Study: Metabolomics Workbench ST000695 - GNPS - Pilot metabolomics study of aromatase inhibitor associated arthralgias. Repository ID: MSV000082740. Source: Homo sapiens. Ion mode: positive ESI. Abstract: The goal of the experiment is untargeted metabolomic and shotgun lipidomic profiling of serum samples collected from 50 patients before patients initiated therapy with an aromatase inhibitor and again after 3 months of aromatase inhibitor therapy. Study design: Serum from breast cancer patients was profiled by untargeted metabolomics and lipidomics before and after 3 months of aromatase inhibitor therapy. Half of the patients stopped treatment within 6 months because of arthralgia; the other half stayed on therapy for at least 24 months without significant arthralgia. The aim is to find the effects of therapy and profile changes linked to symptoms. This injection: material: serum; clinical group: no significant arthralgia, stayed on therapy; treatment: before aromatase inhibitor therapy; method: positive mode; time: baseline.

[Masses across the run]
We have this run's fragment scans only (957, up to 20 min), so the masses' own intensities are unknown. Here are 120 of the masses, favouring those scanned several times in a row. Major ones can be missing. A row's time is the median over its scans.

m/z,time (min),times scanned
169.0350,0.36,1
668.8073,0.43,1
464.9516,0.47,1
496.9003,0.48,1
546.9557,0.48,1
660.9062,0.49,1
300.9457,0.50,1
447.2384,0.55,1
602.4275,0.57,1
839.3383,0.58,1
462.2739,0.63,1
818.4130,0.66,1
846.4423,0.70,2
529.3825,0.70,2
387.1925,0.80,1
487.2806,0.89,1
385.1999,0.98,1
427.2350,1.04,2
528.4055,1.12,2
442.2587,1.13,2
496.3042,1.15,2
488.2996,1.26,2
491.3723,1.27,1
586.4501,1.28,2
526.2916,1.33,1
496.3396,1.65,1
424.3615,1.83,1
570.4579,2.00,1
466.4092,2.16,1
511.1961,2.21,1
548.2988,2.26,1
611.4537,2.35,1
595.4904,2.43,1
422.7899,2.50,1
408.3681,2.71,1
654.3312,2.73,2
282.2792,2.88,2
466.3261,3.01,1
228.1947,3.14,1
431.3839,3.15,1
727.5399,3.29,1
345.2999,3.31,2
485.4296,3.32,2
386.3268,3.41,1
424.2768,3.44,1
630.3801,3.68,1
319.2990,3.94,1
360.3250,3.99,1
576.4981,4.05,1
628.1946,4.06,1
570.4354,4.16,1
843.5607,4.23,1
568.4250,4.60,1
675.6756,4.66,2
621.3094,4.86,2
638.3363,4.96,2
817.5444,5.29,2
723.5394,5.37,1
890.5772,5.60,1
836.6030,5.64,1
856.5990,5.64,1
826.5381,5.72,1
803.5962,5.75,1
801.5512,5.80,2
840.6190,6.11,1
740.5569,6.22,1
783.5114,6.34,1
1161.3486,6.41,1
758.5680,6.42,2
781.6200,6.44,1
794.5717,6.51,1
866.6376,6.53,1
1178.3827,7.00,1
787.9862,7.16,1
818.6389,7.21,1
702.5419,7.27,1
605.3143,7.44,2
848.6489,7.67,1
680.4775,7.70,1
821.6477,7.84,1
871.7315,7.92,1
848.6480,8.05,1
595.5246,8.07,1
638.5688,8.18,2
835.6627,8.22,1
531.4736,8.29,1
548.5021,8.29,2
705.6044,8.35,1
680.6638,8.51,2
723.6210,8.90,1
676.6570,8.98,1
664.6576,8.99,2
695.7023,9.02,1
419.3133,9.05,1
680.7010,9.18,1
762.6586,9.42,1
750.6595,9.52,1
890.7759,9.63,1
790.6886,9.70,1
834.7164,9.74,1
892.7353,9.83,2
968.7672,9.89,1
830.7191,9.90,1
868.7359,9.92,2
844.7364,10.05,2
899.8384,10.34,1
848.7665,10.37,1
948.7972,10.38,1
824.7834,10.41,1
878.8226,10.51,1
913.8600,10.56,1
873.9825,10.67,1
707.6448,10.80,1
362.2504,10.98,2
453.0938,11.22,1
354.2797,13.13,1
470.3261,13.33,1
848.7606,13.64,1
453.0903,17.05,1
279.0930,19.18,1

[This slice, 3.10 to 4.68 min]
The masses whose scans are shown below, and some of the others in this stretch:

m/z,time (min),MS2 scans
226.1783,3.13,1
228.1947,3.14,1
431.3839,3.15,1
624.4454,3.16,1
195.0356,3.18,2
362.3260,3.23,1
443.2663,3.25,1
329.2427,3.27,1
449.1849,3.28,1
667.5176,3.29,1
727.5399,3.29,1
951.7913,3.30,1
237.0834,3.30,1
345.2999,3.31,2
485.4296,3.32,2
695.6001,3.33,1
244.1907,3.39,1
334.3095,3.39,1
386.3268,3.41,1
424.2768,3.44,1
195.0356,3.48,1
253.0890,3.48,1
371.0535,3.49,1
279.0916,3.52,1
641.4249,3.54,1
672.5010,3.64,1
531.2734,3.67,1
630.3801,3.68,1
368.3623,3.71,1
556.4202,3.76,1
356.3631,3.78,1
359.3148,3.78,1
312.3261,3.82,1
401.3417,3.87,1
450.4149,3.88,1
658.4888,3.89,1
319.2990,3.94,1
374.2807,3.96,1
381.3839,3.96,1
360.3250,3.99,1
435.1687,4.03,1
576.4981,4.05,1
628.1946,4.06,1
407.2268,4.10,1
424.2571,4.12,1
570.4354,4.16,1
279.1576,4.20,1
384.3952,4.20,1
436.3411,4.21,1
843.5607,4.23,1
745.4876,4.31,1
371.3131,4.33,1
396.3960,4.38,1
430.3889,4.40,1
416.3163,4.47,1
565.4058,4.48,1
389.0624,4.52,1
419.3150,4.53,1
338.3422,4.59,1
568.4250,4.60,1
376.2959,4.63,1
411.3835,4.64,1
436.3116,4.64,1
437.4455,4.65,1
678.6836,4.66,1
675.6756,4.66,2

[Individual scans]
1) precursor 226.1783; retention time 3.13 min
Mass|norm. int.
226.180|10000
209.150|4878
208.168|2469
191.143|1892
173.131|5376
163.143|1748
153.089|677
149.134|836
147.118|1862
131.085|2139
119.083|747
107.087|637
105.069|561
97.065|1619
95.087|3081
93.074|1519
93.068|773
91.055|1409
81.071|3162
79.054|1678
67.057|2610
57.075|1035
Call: Assigned product ions: 208.168 C13H22NO+, 191.143 C13H19O+, 173.131 C13H17+, 147.118 C11H15+, 131.085 C10H11+, 95.087 C7H11+. Ion formula C13H24NO2+; adduct and structure open.

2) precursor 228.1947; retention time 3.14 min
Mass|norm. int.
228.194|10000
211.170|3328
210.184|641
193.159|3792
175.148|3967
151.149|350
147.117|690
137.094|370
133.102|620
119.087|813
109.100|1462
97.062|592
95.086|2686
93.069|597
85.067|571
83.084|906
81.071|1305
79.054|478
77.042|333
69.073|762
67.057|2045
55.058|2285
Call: Fragment formulas: 211.170 C13H23O2+, 193.159 C13H21O+, 175.148 C13H19+. Ion formula C13H26NO2+; adduct and structure open. Class: Fatty Acyls.

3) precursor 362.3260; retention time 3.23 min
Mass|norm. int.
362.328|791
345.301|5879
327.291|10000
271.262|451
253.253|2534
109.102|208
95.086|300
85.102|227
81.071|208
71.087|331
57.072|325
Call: Neutral losses: NH3 to 345.301, H2O + NH3 to 327.291. Fragment formulas: 345.301 C20H41O4+, 327.291 C20H39O3+, 271.262 C17H35O2+, 253.253 C17H33O+. Likely the lipid MG 17:0 (C20H40O4, [M+NH4]+).

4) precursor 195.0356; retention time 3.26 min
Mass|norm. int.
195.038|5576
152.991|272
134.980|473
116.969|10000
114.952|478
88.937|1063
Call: Likely inorganic or metal-containing ion.

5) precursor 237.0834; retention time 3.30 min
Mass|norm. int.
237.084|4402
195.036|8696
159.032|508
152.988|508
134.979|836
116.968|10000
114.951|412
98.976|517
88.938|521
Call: Likely inorganic or metal-containing ion.

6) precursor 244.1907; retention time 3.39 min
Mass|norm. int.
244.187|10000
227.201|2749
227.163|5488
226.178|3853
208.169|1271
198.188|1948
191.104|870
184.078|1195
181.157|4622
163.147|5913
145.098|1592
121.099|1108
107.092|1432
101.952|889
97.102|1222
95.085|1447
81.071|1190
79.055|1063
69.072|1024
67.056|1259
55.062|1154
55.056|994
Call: Neutral losses: 2 H2O to 208.169. Small ions: 97.102 C7H13+, 81.071 C6H9+. No formula scored well. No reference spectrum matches.

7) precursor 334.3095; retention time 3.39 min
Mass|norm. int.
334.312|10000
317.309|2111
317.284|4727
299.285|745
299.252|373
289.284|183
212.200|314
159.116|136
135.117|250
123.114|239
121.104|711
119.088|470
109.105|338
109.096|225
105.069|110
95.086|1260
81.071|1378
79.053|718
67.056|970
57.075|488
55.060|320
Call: Assigned ions: 317.284 C22H37O+, 212.200 C13H26NO+, 135.117 C10H15+, 95.086 C7H11+, 81.071 C6H9+, 79.053 C6H7+. Ion formula C22H40NO+; adduct and structure open.

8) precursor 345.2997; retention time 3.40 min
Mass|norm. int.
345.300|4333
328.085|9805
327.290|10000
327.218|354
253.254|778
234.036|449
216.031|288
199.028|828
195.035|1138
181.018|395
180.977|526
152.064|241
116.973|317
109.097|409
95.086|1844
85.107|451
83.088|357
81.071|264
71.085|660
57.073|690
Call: Appears at about the same time as scan 3, and together they fit one molecule, C20H40O4, as [M+NH4]+ there and [M+H]+ here. Neutral losses: H2O to 327.290. A weak lead: MG 17:0, C20H40O4, [M+H]+. This scan alone may not settle the call.

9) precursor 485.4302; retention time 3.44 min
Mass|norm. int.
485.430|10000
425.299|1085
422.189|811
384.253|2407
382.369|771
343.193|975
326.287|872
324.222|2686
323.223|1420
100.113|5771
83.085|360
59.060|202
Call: Small ions: 100.113 C6H14N+, 83.085 C6H11+. No formula scored well. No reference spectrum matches.

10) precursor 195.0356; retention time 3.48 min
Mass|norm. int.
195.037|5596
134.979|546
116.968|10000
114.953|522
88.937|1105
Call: Likely inorganic or metal-containing ion.

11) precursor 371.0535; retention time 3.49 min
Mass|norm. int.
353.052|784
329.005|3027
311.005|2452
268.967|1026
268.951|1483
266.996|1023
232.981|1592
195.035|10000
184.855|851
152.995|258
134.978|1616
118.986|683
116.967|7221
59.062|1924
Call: Likely metal adduct ion.

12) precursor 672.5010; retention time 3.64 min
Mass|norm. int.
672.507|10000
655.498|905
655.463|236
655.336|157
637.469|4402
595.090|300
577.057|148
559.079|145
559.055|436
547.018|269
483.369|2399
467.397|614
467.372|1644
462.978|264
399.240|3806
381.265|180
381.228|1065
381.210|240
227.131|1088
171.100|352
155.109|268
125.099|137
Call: Peaks explained: 637.469 C37H65O8+, 399.240 C21H35O7+. Ion formula C37H70NO9+; adduct and structure open. Class: Glycerolipids.

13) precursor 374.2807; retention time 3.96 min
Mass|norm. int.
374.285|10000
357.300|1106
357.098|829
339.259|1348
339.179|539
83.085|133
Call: Ion formula probably C22H41KNO+. This ion alone may not settle the call.

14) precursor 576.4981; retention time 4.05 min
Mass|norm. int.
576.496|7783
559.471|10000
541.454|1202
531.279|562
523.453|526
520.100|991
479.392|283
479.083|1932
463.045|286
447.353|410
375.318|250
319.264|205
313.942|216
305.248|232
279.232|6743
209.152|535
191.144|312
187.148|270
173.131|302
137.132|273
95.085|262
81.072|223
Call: Fragments: 559.471 C36H63O4+, 523.453 C36H59O2+, 279.232 C18H31O2+, 209.152 C13H21O2+. C36H66NO4+; most likely C36H62O4 as [M+NH4]+. No structure assigned.

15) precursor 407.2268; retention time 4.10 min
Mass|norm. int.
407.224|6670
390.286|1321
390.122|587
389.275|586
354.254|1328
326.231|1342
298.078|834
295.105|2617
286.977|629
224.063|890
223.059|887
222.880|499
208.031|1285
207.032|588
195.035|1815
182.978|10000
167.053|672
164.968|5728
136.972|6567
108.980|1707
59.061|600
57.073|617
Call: Peaks explained: 295.105 C12H23O4S2+, 182.978 C4H7O4S2+, 164.968 C4H5O3S2+, 136.972 C3H5O2S2+. C20H39O4S2+; most likely C20H38O4S2 as [M+H]+. No structure assigned.
Chance of each structure for C20H38O4S2 [M+H]+:
CCCCC(CC)COC(=O)CSSCC(=O)OCC(CC)CCCC, p=36%
CCCCC(C)CCOC(=O)CSSCC(=O)OCCC(C)CCCC, p=5%
CC(C)CCC(C)COC(=O)CSSCC(=O)OCC(C)CCC(C)C, p=5%
octyl 2-[(2-octoxy-2-oxoethyl)disulfanyl]acetate, CCCCCCCCOC(=O)CSSCC(=O)OCCCCCCCC, p=4%
CCCC(C)C(C)COC(=O)CSSCC(=O)OCC(C)C(C)CCC, p=4%
something else, p=46%

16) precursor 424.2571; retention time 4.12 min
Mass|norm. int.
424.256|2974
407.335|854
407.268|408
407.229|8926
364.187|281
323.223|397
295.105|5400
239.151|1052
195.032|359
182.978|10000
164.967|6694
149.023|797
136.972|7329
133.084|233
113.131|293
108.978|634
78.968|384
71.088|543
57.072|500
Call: Fragment formulas: 407.229 C20H39O4S2+, 182.978 C4H7O4S2+, 136.972 C3H5O2S2+. C20H42NO4S2+; most likely C20H38O4S2 as [M+NH4]+. No structure assigned.
Chance of each structure for C20H38O4S2 [M+NH4]+:
CCCCC(CC)COC(=O)CSSCC(=O)OCC(CC)CCCC, p=29%
CC(C)CCCCCOC(=O)CSSCC(=O)OCCCCCC(C)C, p=14%
octyl 2-[(2-octoxy-2-oxoethyl)disulfanyl]acetate, CCCCCCCCOC(=O)CSSCC(=O)OCCCCCCCC, p=7%
CCCCC(C)CCOC(=O)CSSCC(=O)OCCC(C)CCCC, p=4%
CC(C)CCC(C)COC(=O)CSSCC(=O)OCC(C)CCC(C)C, p=3%
something else, p=43%

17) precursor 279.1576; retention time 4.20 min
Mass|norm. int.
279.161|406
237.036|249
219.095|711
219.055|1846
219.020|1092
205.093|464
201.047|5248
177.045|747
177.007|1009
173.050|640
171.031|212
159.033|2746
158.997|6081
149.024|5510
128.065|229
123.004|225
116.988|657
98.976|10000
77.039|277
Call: Ion formula probably C16H23O4+. Possibly formed in the source. Much of the strong signal is not assigned to this ion.

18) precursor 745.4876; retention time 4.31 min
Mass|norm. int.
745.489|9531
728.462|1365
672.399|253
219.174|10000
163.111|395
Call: Neutral losses: NH3 to 728.462. Fragments: 728.462 C44H62N3O6+, 219.174 C15H23O+. Tentatively CC(C)(C)c1cc(Cn2c(=O)n(Cc3cc(C(C)(C)C)c(O)c(C(C)(C)C)c3)c(=O)n(Cc3cc(C(C)(C)C)c(O)c(C(C)(C)C)c3)c2=O)ccc1O (C44H61N3O6, [M+NH4]+). Class: Benzene and substituted derivatives.
Chance of each structure for C44H61N3O6 [M+NH4]+:
CC(C)(C)c1cc(Cn2c(=O)n(Cc3cc(C(C)(C)C)c(O)c(C(C)(C)C)c3)c(=O)n(Cc3cc(C(C)(C)C)c(O)c(C(C)(C)C)c3)c2=O)ccc1O, p=67%
something else, p=33%

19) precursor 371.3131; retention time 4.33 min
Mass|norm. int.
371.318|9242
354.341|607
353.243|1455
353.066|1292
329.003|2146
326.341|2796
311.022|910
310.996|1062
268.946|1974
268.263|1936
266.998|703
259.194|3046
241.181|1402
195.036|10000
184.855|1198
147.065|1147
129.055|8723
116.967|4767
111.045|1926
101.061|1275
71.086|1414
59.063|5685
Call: Ion formula C22H43O4+; adduct and structure open. This scan alone may not settle the call.

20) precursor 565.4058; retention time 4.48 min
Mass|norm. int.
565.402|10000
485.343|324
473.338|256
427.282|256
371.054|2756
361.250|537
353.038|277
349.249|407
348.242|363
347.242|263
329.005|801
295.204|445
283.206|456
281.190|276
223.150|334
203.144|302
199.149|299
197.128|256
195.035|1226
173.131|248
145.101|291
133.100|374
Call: Peaks explained: 361.250 C26H33O+, 349.249 C25H33O+, 295.204 C21H27O+, 283.206 C20H27O+. Ion formula probably C40H53O2+.

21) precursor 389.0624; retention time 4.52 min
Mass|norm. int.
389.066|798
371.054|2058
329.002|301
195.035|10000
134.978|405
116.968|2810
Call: Possibly a dimer of the ion at 195.035. Neutral losses: H2O to 371.054. No formula scored well. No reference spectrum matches.

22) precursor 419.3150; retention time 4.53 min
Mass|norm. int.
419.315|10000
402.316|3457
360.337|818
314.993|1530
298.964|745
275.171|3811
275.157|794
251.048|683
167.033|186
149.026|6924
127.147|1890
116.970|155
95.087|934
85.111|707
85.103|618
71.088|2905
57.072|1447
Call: Ion formula C26H43O4+; adduct and structure open.

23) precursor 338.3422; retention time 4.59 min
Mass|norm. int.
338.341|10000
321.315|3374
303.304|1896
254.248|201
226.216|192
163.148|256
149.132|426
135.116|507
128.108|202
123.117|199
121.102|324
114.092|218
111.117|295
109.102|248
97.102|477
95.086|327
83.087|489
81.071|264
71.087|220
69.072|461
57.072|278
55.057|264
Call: Fragments: 321.315 C22H41O+, 303.304 C22H39+, 135.116 C10H15+. FA 22:1 amide, C22H43NO, [M+H]+ (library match). The chain is known only by its carbons and double bonds. Belongs to fatty acid amide.

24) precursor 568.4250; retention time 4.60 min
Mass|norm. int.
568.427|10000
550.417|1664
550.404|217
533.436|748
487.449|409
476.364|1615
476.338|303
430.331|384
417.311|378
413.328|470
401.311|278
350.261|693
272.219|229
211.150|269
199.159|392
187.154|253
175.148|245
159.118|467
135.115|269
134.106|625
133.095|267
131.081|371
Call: Neutral losses: H2O to 550.417. Small ions: 131.081 C5H11N2O2+. No formula scored well. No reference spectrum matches.

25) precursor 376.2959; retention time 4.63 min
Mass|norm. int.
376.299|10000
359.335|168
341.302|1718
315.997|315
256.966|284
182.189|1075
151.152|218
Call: Elutes with scan 23, and together they fit one molecule, C22H43NO, as [M+H]+ there and [M+K]+ here. That would make the ion C22H43KNO+.

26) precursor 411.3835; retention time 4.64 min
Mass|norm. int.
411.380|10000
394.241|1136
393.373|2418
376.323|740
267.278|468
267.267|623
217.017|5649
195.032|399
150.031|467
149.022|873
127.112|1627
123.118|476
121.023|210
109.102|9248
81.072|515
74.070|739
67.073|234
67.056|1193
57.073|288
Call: Neutral losses: H2O to 393.373. Assigned product ions: 393.373 C26H49O2+, 267.267 C18H35O+, 127.112 C8H15O+, 123.118 C9H15+, 109.102 C8H13+. Ion formula probably C26H51O3+.

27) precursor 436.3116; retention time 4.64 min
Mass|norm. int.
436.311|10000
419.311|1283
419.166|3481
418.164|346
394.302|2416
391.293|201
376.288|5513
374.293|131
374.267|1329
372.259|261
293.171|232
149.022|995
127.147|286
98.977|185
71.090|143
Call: Neutral losses: C2H2O to 394.302. Small ions: 127.147 C9H19+. No formula scored well. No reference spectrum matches.

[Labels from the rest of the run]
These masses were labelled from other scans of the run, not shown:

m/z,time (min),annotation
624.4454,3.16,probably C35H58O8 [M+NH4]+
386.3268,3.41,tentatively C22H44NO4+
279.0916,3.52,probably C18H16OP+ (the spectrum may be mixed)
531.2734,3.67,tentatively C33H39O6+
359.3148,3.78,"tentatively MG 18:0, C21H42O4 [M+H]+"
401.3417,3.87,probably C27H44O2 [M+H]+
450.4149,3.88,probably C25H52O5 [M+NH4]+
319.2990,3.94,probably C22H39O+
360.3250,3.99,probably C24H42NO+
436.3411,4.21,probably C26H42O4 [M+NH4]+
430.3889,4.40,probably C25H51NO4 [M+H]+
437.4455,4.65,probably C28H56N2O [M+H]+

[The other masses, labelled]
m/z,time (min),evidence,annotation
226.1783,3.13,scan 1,C13H24NO2+
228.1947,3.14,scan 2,C13H26NO2+
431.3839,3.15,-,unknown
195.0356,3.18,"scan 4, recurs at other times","probably an inorganic or metal-containing ion (perhaps background, or a peak's tail)"
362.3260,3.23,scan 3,"likely MG 17:0, C20H40O4 [M+NH4]+"
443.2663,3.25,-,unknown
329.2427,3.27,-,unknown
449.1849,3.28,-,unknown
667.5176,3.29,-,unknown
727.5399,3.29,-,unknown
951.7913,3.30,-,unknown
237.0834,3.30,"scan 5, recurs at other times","probably an inorganic or metal-containing ion (perhaps background, or a peak's tail)"
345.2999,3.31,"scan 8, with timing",probably [M+H]+ of the molecule that gives 362.3260 (likely MG 17:0)
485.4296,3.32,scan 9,unknown
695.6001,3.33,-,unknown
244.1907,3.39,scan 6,unknown
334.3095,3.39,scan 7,C22H40NO+
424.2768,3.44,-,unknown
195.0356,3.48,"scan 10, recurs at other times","probably an inorganic or metal-containing ion (perhaps background, or a peak's tail)"
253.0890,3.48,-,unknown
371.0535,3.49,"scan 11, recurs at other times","probably a metal adduct ion (perhaps background, or a peak's tail)"
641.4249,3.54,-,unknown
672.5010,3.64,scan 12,C37H70NO9+
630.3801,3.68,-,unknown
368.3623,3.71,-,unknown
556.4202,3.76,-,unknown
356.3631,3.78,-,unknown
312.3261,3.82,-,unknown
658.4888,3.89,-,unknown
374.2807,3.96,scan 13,tentatively C22H41KNO+
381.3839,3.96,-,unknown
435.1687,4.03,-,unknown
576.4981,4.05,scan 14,probably C36H62O4 [M+NH4]+
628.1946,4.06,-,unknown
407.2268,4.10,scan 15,probably C20H38O4S2 [M+H]+
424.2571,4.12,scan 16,probably C20H38O4S2 [M+NH4]+
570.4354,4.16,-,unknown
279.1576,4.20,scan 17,tentatively C16H23O4+ (the spectrum may be mixed)
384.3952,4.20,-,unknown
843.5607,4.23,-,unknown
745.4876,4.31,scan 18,"tentatively CC(C)(C)c1cc(Cn2c(=O)n(Cc3cc(C(C)(C)C)c(O)c(C(C)(C)C)c3)c(=O)n(Cc3cc(C(C)(C)C)c(O)c(C(C)(C)C)c3)c2=O)ccc1O, C44H61N3O6 [M+NH4]+, usually a lab contaminant"
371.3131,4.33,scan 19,probably C22H43O4+
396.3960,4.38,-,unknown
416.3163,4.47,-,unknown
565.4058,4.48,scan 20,tentatively C40H53O2+
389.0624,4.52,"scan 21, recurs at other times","unknown (perhaps background, or a peak's tail)"
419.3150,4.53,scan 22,probably C26H43O4+
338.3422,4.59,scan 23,"putatively FA 22:1 amide, C22H43NO [M+H]+, usually a lab contaminant"
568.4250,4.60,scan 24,unknown
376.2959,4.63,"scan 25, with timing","probably [M+K]+ of the molecule that gives 338.3422 (putatively FA 22:1 amide), usually a lab contaminant"
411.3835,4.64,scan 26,tentatively C26H51O3+
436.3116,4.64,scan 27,unknown
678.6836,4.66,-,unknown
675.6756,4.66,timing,"probably [2M+H]+ of the molecule that gives 338.3422 (putatively FA 22:1 amide), usually a lab contaminant"

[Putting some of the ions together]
- At 3.23 min, 2 masses probably come from one molecule, likely MG 17:0 (C20H40O4): 362.3260 [M+NH4]+ and 345.2999 [M+H]+.
- At 4.59 min, 3 masses probably come from one molecule, putatively FA 22:1 amide (C22H43NO), usually a lab contaminant: 338.3422 [M+H]+, 376.2959 [M+K]+ and 675.6756 [2M+H]+.